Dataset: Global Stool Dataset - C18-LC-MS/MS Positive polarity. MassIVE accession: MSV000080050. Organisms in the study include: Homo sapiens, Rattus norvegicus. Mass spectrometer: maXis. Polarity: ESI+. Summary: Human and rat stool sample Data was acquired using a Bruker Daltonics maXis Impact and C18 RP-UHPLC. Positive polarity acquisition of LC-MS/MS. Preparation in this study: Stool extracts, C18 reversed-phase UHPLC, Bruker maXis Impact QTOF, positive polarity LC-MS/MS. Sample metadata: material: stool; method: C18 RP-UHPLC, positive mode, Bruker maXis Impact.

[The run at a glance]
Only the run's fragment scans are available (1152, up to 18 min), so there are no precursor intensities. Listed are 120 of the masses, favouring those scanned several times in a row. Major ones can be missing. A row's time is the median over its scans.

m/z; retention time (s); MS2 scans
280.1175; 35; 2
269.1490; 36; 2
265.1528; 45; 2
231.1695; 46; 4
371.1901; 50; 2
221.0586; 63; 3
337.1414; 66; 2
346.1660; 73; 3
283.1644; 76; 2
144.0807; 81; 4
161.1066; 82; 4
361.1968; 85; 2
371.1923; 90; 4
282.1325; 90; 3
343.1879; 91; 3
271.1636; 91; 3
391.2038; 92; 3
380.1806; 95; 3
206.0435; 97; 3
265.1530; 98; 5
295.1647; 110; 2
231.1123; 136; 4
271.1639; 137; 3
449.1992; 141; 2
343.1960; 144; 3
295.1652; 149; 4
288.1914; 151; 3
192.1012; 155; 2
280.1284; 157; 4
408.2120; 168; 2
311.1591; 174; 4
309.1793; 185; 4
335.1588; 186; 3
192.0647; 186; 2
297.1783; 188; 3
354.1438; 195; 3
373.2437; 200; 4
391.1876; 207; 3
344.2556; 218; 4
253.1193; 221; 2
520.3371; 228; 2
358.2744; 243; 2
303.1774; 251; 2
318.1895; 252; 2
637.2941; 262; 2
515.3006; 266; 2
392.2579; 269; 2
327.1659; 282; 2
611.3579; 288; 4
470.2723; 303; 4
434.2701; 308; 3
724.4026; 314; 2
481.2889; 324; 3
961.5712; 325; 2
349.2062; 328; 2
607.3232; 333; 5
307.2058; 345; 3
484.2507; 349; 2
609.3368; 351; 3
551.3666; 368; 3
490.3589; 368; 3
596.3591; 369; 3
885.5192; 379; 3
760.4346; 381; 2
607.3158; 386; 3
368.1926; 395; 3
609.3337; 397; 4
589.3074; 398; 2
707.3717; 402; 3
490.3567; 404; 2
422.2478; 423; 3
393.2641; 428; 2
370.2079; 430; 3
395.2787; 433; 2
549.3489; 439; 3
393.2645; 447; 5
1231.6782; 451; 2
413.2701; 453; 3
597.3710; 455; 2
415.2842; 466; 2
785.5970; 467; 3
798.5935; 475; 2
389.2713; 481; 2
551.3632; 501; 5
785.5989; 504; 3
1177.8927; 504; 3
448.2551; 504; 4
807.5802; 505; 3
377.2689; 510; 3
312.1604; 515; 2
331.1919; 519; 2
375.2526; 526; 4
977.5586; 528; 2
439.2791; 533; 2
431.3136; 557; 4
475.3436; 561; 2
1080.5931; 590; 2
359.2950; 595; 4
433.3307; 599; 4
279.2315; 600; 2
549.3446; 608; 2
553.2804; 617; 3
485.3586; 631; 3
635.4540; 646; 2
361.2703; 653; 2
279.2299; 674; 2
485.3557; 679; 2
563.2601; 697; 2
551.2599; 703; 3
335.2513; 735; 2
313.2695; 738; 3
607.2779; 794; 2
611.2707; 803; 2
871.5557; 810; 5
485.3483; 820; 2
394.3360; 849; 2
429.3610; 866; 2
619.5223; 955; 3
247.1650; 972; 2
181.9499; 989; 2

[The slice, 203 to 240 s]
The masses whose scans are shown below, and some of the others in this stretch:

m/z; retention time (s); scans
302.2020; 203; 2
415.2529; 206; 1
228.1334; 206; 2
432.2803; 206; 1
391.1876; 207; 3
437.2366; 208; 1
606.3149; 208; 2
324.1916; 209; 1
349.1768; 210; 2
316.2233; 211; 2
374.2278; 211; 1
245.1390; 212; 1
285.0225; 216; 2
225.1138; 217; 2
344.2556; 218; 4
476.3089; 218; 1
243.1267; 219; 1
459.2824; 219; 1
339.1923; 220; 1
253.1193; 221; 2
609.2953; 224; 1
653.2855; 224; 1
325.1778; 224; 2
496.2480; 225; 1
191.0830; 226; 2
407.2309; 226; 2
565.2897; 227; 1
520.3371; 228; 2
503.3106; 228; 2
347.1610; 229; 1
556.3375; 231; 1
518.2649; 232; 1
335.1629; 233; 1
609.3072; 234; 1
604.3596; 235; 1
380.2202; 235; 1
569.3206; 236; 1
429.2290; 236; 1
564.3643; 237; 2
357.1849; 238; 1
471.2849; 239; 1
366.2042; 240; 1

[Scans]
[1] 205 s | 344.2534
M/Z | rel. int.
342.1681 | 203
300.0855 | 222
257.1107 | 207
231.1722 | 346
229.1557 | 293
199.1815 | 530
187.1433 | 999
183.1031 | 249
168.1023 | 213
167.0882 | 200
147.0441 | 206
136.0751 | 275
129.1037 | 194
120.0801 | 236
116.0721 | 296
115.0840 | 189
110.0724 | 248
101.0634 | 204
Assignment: Ion formula probably C17H34N3O4+. This scan alone may not settle the call.
Peaks: 110.0724: C5H8N3+; 116.0721: C5H10NO2+; 120.0801: C8H10N+; 129.1037: C6H13N2O+; 136.0751: C8H10NO+; 147.0441: C9H7O2+; 168.1023: C9H14NO2+; 183.1031: C10H15O3+; 187.1433: C9H19N2O2+; 199.1815: C11H23N2O+; 229.1557: C11H21N2O3+; 231.1722: C11H23N2O3+
Structure candidates for C17H33N3O4 [M+H]+, most likely first: Val-Ile-Ile, CCC(C)C(NC(=O)C(NC(=O)C(N)C(C)C)C(C)CC)C(=O)O: 0.15; Val-Leu-Ile, CCC(C)C(NC(=O)C(CC(C)C)NC(=O)C(N)C(C)C)C(=O)O: 0.10; Val-Ile-Leu, CCC(C)C(NC(=O)C(N)C(C)C)C(=O)NC(CC(C)C)C(=O)O: 0.06; something else: 0.69

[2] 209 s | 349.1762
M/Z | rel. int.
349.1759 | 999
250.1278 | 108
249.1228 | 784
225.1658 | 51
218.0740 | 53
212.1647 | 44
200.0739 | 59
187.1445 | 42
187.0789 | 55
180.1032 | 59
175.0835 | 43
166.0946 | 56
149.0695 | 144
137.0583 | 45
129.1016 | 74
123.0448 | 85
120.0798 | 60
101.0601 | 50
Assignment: Ion C18H25N2O5+, likely [M+H]+ of C18H24N2O5; structure open. This scan alone may not settle the call.
Peaks: 101.0601: C5H9O2+; 120.0798: C8H10N+; 123.0448: C7H7O2+; 129.1016: C6H13N2O+; 180.1032: C10H14NO2+; 187.1445: C9H19N2O2+; 212.1647: C12H22NO2+; 225.1658: C17H21+; 249.1228: C13H17N2O3+; 349.1759: precursor

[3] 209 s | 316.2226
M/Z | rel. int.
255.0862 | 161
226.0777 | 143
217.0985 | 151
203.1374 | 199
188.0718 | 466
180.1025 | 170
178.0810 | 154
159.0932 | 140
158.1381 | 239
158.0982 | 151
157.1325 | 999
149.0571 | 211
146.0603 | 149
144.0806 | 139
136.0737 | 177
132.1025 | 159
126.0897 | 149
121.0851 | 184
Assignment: Ion formula probably C15H30N3O4+. This scan alone may not settle the call. Some main peaks are unassigned, so the spectrum may be mixed.

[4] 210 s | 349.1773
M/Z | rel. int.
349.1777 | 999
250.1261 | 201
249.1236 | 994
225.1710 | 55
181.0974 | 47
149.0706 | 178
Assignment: Ion C18H25N2O5+, likely [M+H]+ of C18H24N2O5; structure open. This scan alone may not settle the call.
Peaks: 149.0706: C8H9N2O+; 181.0974: C9H13N2O2+; 249.1236: C13H17N2O3+; 349.1777: precursor

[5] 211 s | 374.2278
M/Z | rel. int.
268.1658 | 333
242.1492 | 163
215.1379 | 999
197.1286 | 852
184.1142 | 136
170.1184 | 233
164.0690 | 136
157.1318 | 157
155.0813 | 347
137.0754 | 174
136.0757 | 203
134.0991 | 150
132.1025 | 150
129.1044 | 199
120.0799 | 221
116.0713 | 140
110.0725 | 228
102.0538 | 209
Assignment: Ion formula probably C17H32N3O6+. This scan alone may not settle the call.
Peaks: 102.0538: C4H8NO2+; 110.0725: C5H8N3+; 116.0713: C5H10NO2+; 120.0799: C8H10N+; 132.1025: C6H14NO2+; 136.0757: C8H10NO+; 155.0813: C7H11N2O2+; 170.1184: C9H16NO2+; 184.1142: C13H14N+; 197.1286: C10H17N2O2+; 215.1379: C10H19N2O3+; 242.1492: C11H20N3O3+; 268.1658: C13H22N3O3+
Structure candidates for C17H31N3O6 [M+H]+, most likely first: Glu-Leu-Leu, CC(C)CC(NC(=O)C(CC(C)C)NC(=O)C(N)CCC(=O)O)C(=O)O: 0.06; Glu-Leu-Ile, CCC(C)C(NC(=O)C(CC(C)C)NC(=O)C(N)CCC(=O)O)C(=O)O: 0.04; CC(C)CC(NC(=O)C(CC(C)C)NC(=O)CCC(N)C(=O)O)C(=O)O: 0.04; Glu-Ile-Leu, CCC(C)C(NC(=O)C(N)CCC(=O)O)C(=O)NC(CC(C)C)C(=O)O: 0.04; something else: 0.82

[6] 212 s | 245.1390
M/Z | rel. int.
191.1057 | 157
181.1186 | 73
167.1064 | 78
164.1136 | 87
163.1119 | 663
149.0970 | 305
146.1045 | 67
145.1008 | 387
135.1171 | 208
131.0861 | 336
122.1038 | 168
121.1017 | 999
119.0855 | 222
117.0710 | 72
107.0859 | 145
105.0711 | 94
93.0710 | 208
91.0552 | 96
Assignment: Ion C12H21O5+, likely [M+H]+ of C12H20O5; structure open.
Peaks: 91.0552: C7H7+; 93.0710: C7H9+; 105.0711: C8H9+; 107.0859: C8H11+; 117.0710: C9H9+; 119.0855: C9H11+; 121.1017: C9H13+; 131.0861: C10H11+; 135.1171: C10H15+; 145.1008: C11H13+; 149.0970: C10H13O+; 163.1119: C11H15O+; 167.1064: C10H15O2+ loss of C2H6O3; 191.1057: C12H15O2+ loss of 3 H2O

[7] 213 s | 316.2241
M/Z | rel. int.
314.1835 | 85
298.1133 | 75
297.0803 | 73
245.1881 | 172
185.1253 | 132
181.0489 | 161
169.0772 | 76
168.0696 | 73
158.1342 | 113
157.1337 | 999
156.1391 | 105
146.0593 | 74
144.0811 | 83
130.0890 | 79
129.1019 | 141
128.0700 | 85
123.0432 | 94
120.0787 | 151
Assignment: Ion C15H30N3O4+, likely [M+H]+ of C15H29N3O4; structure open. This scan alone may not settle the call.
Peaks: 128.0700: C6H10NO2+; 129.1019: C6H13N2O+; 144.0811: C10H10N+; 146.0593: C9H8NO+; 156.1391: C9H18NO+; 157.1337: C8H17N2O+; 169.0772: C11H9N2+; 245.1881: C12H25N2O3+ loss of C3H5NO
Structure candidates for C15H29N3O4 [M+H]+, most likely first: Leu-Ala-Leu, CC(C)CC(N)C(=O)NC(C)C(=O)NC(CC(C)C)C(=O)O: 0.16; Ala-Leu-Ile, CCC(C)C(NC(=O)C(CC(C)C)NC(=O)C(C)N)C(=O)O: 0.08; Ala-Ile-Ile, CCC(C)C(NC(=O)C(NC(=O)C(C)N)C(C)CC)C(=O)O: 0.08; Ala-Ile-Leu, CCC(C)C(NC(=O)C(C)N)C(=O)NC(CC(C)C)C(=O)O: 0.06; Ala-Leu-Leu, CC(C)CC(NC(=O)C(CC(C)C)NC(=O)C(C)N)C(=O)O: 0.06; something else: 0.56

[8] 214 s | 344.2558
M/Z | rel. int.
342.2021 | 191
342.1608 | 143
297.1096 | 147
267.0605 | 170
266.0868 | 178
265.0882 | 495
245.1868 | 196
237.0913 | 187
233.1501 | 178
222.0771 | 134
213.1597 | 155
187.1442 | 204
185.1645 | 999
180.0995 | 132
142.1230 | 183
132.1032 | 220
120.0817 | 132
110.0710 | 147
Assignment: Ion formula probably C17H34N3O4+. This scan alone may not settle the call.

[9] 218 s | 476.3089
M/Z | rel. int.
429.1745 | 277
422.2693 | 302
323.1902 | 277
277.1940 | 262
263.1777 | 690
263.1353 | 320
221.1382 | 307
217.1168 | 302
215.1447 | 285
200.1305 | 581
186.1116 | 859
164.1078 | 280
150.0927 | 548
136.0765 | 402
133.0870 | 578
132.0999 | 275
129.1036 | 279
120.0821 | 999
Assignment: Ion formula probably C20H46NO11+. This scan alone may not settle the call.

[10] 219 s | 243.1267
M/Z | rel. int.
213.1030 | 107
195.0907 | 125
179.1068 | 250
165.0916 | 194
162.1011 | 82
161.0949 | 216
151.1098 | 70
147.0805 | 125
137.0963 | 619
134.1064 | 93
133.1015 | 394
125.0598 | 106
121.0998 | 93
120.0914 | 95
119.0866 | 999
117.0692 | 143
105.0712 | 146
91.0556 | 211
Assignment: Fragments with one fitting formula: 133.1015 C10H13+, 119.0866 C9H11+, 105.0712 C8H9+. Candidate ion formulas, none certain: C13H15N4O+ 0.13. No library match.

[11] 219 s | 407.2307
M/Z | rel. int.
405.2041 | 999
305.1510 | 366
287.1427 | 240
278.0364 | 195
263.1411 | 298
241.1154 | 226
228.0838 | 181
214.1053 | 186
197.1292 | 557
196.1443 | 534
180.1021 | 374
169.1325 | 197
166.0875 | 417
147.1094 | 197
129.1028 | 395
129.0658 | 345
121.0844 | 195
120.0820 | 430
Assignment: Ion formula probably C20H31N4O5+. This scan alone may not settle the call.
Peaks: 120.0820: C8H10N+; 129.0658: C5H9N2O2+; 129.1028: C6H13N2O+; 166.0875: C9H12NO2+; 169.1325: C9H17N2O+; 180.1021: C10H14NO2+; 196.1443: C10H18N3O+; 197.1292: C10H17N2O2+; 263.1411: C14H19N2O3+; 305.1510: C16H21N2O4+
Structure candidates for C20H30N4O5 [M+H]+, most likely first: CC(NC(=O)C(C)NC(=O)C(N)C(C)C)C(=O)NC(Cc1ccccc1)C(=O)O: 0.08; CC(N)C(=O)NC(C(=O)NC(C)C(=O)NC(Cc1ccccc1)C(=O)O)C(C)C: 0.05; something else: 0.87

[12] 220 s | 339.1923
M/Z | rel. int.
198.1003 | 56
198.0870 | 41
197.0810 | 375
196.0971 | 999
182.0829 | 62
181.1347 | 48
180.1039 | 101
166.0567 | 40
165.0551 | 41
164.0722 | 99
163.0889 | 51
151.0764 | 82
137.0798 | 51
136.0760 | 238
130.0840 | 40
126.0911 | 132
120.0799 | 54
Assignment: Ion formula probably C17H27N2O5+. Another ion of the same compound would help confirm this.
Peaks: 120.0799: C8H10N+; 126.0911: C7H12NO+; 136.0760: C8H10NO+; 151.0764: C9H11O2+; 164.0722: C9H10NO2+; 165.0551: C9H9O3+; 180.1039: C10H14NO2+; 181.1347: C10H17N2O+; 182.0829: C9H12NO3+; 196.0971: C10H14NO3+; 197.0810: C10H13O4+

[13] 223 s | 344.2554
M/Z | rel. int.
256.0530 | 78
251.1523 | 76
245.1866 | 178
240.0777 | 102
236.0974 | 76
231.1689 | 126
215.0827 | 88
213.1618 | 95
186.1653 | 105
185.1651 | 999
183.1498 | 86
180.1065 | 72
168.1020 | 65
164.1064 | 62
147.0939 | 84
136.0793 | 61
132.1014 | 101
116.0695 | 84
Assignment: Ion C17H34N3O4+, likely [M+H]+ of C17H33N3O4; structure open.
Peaks: 116.0695: C5H10NO2+; 132.1014: C6H14NO2+; 164.1064: C10H14NO+; 168.1020: C9H14NO2+; 183.1498: C10H19N2O+; 185.1651: C10H21N2O+; 213.1618: C11H21N2O2+; 231.1689: C11H23N2O3+; 245.1866: C12H25N2O3+ loss of C5H9NO
Structure candidates for C17H33N3O4 [M+H]+, most likely first: Val-Ile-Ile, CCC(C)C(NC(=O)C(NC(=O)C(N)C(C)C)C(C)CC)C(=O)O: 0.22; Val-Leu-Ile, CCC(C)C(NC(=O)C(CC(C)C)NC(=O)C(N)C(C)C)C(=O)O: 0.11; Val-Ile-Leu, CCC(C)C(NC(=O)C(N)C(C)C)C(=O)NC(CC(C)C)C(=O)O: 0.06; Ile-Val-Leu, CCC(C)C(N)C(=O)NC(C(=O)NC(CC(C)C)C(=O)O)C(C)C: 0.03; something else: 0.58

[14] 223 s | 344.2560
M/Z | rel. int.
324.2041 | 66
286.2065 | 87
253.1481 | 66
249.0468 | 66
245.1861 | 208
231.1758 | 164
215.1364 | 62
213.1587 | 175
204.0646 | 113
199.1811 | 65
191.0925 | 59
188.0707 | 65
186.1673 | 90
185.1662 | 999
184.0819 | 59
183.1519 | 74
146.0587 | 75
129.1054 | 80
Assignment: Ion formula probably C17H34N3O4+.
Peaks: 185.1662: C10H21N2O+; 188.0707: C11H10NO2+; 199.1811: C11H23N2O+; 213.1587: C11H21N2O2+; 231.1758: C16H23O+; 245.1861: C12H25N2O3+ loss of C5H9NO
Structure candidates for C17H33N3O4 [M+H]+, most likely first: Val-Ile-Ile, CCC(C)C(NC(=O)C(NC(=O)C(N)C(C)C)C(C)CC)C(=O)O: 0.19; Val-Ile-Leu, CCC(C)C(NC(=O)C(N)C(C)C)C(=O)NC(CC(C)C)C(=O)O: 0.12; Val-Leu-Ile, CCC(C)C(NC(=O)C(CC(C)C)NC(=O)C(N)C(C)C)C(=O)O: 0.06; Ile-Val-Leu, CCC(C)C(N)C(=O)NC(C(=O)NC(CC(C)C)C(=O)O)C(C)C: 0.06; Leu-Val-Ile, CCC(C)C(NC(=O)C(NC(=O)C(N)CC(C)C)C(C)C)C(=O)O: 0.04; something else: 0.53

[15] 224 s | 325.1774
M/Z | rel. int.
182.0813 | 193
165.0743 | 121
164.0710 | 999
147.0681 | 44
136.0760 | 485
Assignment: Ion formula probably C16H25N2O5+. The call may need more than this one scan.
Peaks: 136.0760: C8H10NO+; 164.0710: C9H10NO2+; 182.0813: C9H12NO3+

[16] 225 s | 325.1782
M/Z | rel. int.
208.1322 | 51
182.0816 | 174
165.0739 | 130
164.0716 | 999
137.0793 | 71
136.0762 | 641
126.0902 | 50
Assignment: Ion formula probably C16H25N2O5+. The call may need more than this one scan.
Peaks: 136.0762: C8H10NO+; 164.0716: C9H10NO2+; 182.0816: C9H12NO3+; 208.1322: C12H18NO2+

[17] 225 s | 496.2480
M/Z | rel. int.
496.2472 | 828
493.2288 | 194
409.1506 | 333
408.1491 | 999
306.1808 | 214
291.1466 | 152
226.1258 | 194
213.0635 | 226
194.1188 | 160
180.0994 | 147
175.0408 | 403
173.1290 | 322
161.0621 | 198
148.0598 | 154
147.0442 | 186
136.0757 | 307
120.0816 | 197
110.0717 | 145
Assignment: Ion C27H34N3O6+, likely [M+H]+ of C27H33N3O6; structure open. This scan alone may not settle the call.
Peaks: 110.0717: C5H8N3+; 120.0816: C8H10N+; 136.0757: C8H10NO+; 147.0442: C9H7O2+; 148.0598: C5H10NO4+; 173.1290: C8H17N2O2+; 175.0408: C10H7O3+; 180.0994: C5H14N3O4+; 194.1188: C11H16NO2+; 306.1808: C16H24N3O3+; 408.1491: C23H22NO6+ loss of C4H12N2; 496.2472: precursor
Structure candidates for C27H33N3O6 [M+H]+, most likely first: COc1ccc2cc1Oc1cc(cc(OC)c1O)C=CC(=O)NCCCCNCCCNC(=O)C=C2: 0.05; COc1cc2cc(OC)c1C=CC(=O)NCCCCNCCCNC(=O)C=Cc1ccc(O)c(c1)O2: 0.03; COc1cc2ccc1Oc1cc(cc(OC)c1O)C=CC(=O)NCCCCNCCCNC(=O)C=C2 (in silico): 0.03; something else: 0.89

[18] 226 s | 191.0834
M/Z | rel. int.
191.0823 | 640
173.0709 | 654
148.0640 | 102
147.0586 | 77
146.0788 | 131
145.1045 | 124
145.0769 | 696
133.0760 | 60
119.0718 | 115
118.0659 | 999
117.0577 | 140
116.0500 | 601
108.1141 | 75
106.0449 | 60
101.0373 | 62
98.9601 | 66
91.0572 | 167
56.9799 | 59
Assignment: Ion C10H11N2O2+, likely [M+H]+ of C10H10N2O2; structure open.
Peaks: 116.0500: C8H6N+ loss of C2H5NO2; 118.0659: C8H8N+ loss of C2H3NO2; 133.0760: C8H9N2+ loss of C2H2O2; 145.0769: C9H9N2+ loss of CH2O2; 173.0709: C10H9N2O+ loss of H2O; 191.0823: precursor
Structure candidates for C10H10N2O2 [M+H]+, most likely first: 6,7-dimethyl-1,4-dihydroquinoxaline-2,3-dione, Cc1cc2[nH]c(=O)c(=O)[nH]c2cc1C: 0.12; something else: 0.88

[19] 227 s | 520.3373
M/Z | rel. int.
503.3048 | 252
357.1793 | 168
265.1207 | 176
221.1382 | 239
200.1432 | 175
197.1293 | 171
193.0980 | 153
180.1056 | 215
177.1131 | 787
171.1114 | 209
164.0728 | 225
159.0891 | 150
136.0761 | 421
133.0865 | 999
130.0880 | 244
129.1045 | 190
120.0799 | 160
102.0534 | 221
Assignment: Ion formula probably C22H50NO12+.
Peaks: 133.0865: C6H13O3+; 177.1131: C8H17O4+; 200.1432: C14H18N+; 221.1382: C10H21O5+; 265.1207: C18H17O2+; 503.3048: C22H47O12+ loss of NH3

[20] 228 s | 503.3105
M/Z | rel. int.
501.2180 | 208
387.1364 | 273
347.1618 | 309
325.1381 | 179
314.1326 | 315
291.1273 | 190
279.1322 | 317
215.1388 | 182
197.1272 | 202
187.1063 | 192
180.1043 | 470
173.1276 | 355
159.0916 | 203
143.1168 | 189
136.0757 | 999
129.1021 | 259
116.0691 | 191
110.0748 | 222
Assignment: Formula: undetermined. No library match.

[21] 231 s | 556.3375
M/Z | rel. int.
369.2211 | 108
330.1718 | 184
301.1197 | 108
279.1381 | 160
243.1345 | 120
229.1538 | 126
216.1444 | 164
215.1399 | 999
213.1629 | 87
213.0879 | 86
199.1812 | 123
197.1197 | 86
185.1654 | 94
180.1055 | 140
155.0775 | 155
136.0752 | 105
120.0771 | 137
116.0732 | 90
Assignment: Formula: undetermined. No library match.

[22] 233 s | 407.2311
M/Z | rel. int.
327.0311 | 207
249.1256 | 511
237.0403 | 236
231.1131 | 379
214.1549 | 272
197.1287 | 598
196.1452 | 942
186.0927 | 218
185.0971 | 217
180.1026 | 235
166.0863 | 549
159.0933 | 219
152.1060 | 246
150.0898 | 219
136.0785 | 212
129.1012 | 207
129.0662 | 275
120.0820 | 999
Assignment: Ion formula probably C20H31N4O5+. This scan alone may not settle the call.
Peaks: 120.0820: C8H10N+; 129.0662: C5H9N2O2+; 129.1012: C6H13N2O+; 159.0933: C10H11N2+; 166.0863: C9H12NO2+; 180.1026: C10H14NO2+; 185.0971: C13H13O+; 186.0927: C12H12NO+; 196.1452: C10H18N3O+; 197.1287: C10H17N2O2+; 214.1549: C10H20N3O2+; 231.1131: C13H15N2O2+; 249.1256: C13H17N2O3+

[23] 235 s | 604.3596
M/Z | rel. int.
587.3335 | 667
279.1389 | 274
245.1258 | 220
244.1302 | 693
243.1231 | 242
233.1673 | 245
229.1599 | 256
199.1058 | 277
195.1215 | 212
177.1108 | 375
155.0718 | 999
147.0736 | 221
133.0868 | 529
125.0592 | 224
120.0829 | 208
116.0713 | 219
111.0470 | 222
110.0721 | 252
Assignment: Ion formula probably C26H54NO14+. This scan alone may not settle the call.
Peaks: 125.0592: C7H9O2+; 133.0868: C6H13O3+; 155.0718: C8H11O3+; 195.1215: C8H19O5+; 229.1599: C16H21O+; 243.1231: C12H19O5+; 279.1389: C19H19O2+; 587.3335: C26H51O14+ loss of NH3

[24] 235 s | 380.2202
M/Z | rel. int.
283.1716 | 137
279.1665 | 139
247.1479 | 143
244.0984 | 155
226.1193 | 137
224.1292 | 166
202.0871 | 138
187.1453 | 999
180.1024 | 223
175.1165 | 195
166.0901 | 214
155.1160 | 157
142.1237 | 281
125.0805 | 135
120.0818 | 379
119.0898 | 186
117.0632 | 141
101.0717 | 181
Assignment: Ion formula probably C19H30N3O5+.
Peaks: 101.0717: C4H9N2O+; 120.0818: C8H10N+; 142.1237: C8H16NO+; 180.1024: C10H14NO2+; 187.1453: C9H19N2O2+; 202.0871: C12H12NO2+; 224.1292: C12H18NO3+; 226.1193: C10H16N3O3+
Structure candidates for C19H29N3O5 [M+H]+, most likely first: Thr-Leu-Phe, CC(C)CC(NC(=O)C(N)C(C)O)C(=O)NC(Cc1ccccc1)C(=O)O: 0.15; Leu-Thr-Phe, CC(C)CC(N)C(=O)NC(C(=O)NC(Cc1ccccc1)C(=O)O)C(C)O: 0.07; Thr-Ile-Phe, CCC(C)C(NC(=O)C(N)C(C)O)C(=O)NC(Cc1ccccc1)C(=O)O: 0.06; Ile-Thr-Phe, CCC(C)C(N)C(=O)NC(C(=O)NC(Cc1ccccc1)C(=O)O)C(C)O: 0.03; something else: 0.69

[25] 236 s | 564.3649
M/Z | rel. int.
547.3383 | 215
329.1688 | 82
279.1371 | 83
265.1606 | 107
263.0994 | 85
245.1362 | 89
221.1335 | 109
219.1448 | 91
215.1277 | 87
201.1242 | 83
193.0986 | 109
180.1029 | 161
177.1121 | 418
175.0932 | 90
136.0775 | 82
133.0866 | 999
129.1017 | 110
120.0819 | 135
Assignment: Likely dodecaethylene glycol, OCCOCCOCCOCCOCCOCCOCCOCCOCCOCCOCCOCCO (C24H50O13, [M+NH4]+). Class: Organooxygen compounds.
Peaks: 133.0866: C6H13O3+ (piece *CCOCCOCCO); 177.1121: C8H17O4+ (piece *CCOCCOCCOCCO); 180.1029: C10H14NO2+; 215.1277: C11H19O4+; 221.1335: C17H17+; 265.1606: C19H21O+; 279.1371: C19H19O2+; 547.3383: C24H51O13+ loss of NH3
Structure candidates for C24H50O13 [M+NH4]+, most likely first: dodecaethylene glycol, OCCOCCOCCOCCOCCOCCOCCOCCOCCOCCOCCOCCO: 0.82; something else: 0.18

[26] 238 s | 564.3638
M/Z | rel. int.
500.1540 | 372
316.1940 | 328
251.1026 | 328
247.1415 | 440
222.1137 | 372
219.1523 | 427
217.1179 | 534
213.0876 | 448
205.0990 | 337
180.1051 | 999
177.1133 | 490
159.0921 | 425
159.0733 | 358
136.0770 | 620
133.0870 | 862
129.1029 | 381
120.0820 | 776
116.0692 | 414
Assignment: The ion is C24H54NO13+. This scan alone may not settle the call.

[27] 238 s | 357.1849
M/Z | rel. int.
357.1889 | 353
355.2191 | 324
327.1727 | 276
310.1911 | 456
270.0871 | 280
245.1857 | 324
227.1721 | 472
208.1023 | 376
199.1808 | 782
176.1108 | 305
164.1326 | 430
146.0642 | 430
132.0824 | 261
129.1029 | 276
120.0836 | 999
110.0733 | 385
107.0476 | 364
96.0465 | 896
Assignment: Ion formula probably C20H25N2O4+. This scan alone may not settle the call. Some main peaks are unassigned, so the spectrum may be mixed.

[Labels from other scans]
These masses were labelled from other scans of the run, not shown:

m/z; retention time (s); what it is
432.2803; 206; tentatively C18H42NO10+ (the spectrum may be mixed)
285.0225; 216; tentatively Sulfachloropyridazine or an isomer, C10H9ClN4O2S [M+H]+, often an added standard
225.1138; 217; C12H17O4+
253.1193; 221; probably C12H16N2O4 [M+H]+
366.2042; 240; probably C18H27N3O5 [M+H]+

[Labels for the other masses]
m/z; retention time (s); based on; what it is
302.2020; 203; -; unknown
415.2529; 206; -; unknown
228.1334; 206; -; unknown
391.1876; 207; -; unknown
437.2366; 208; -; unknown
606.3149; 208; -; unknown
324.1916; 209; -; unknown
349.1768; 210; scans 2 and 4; probably C18H24N2O5 [M+H]+
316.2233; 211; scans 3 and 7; probably C15H29N3O4 [M+H]+
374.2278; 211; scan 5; tentatively C17H32N3O6+
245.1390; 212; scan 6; probably C12H20O5 [M+H]+
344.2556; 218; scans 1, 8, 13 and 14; probably C17H33N3O4 [M+H]+
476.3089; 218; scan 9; tentatively C20H46NO11+
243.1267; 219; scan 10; unknown
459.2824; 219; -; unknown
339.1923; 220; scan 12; tentatively C17H27N2O5+
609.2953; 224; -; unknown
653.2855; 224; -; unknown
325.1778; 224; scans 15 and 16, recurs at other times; tentatively C16H25N2O5+ (perhaps background, or a peak's tail)
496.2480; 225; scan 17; probably C27H33N3O6 [M+H]+
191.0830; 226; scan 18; probably C10H10N2O2 [M+H]+
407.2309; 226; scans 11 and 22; tentatively C20H31N4O5+
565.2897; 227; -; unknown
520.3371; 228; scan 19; tentatively C22H50NO12+
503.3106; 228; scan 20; unknown
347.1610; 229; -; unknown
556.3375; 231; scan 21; unknown
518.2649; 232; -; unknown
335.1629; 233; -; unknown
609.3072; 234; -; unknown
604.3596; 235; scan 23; tentatively C26H54NO14+
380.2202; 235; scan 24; tentatively C19H30N3O5+
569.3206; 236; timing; probably [M+Na]+ of the molecule that gives 564.3643 (likely dodecaethylene glycol), usually a lab contaminant
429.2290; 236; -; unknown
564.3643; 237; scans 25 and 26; likely dodecaethylene glycol, C24H50O13 [M+NH4]+, usually a lab contaminant
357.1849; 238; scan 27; tentatively C20H25N2O4+ (the spectrum may be mixed)
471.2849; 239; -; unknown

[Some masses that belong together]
- At 237 s, 2 masses probably come from one molecule, likely dodecaethylene glycol (C24H50O13), usually a lab contaminant: 564.3643 [M+NH4]+ and 569.3206 [M+Na]+.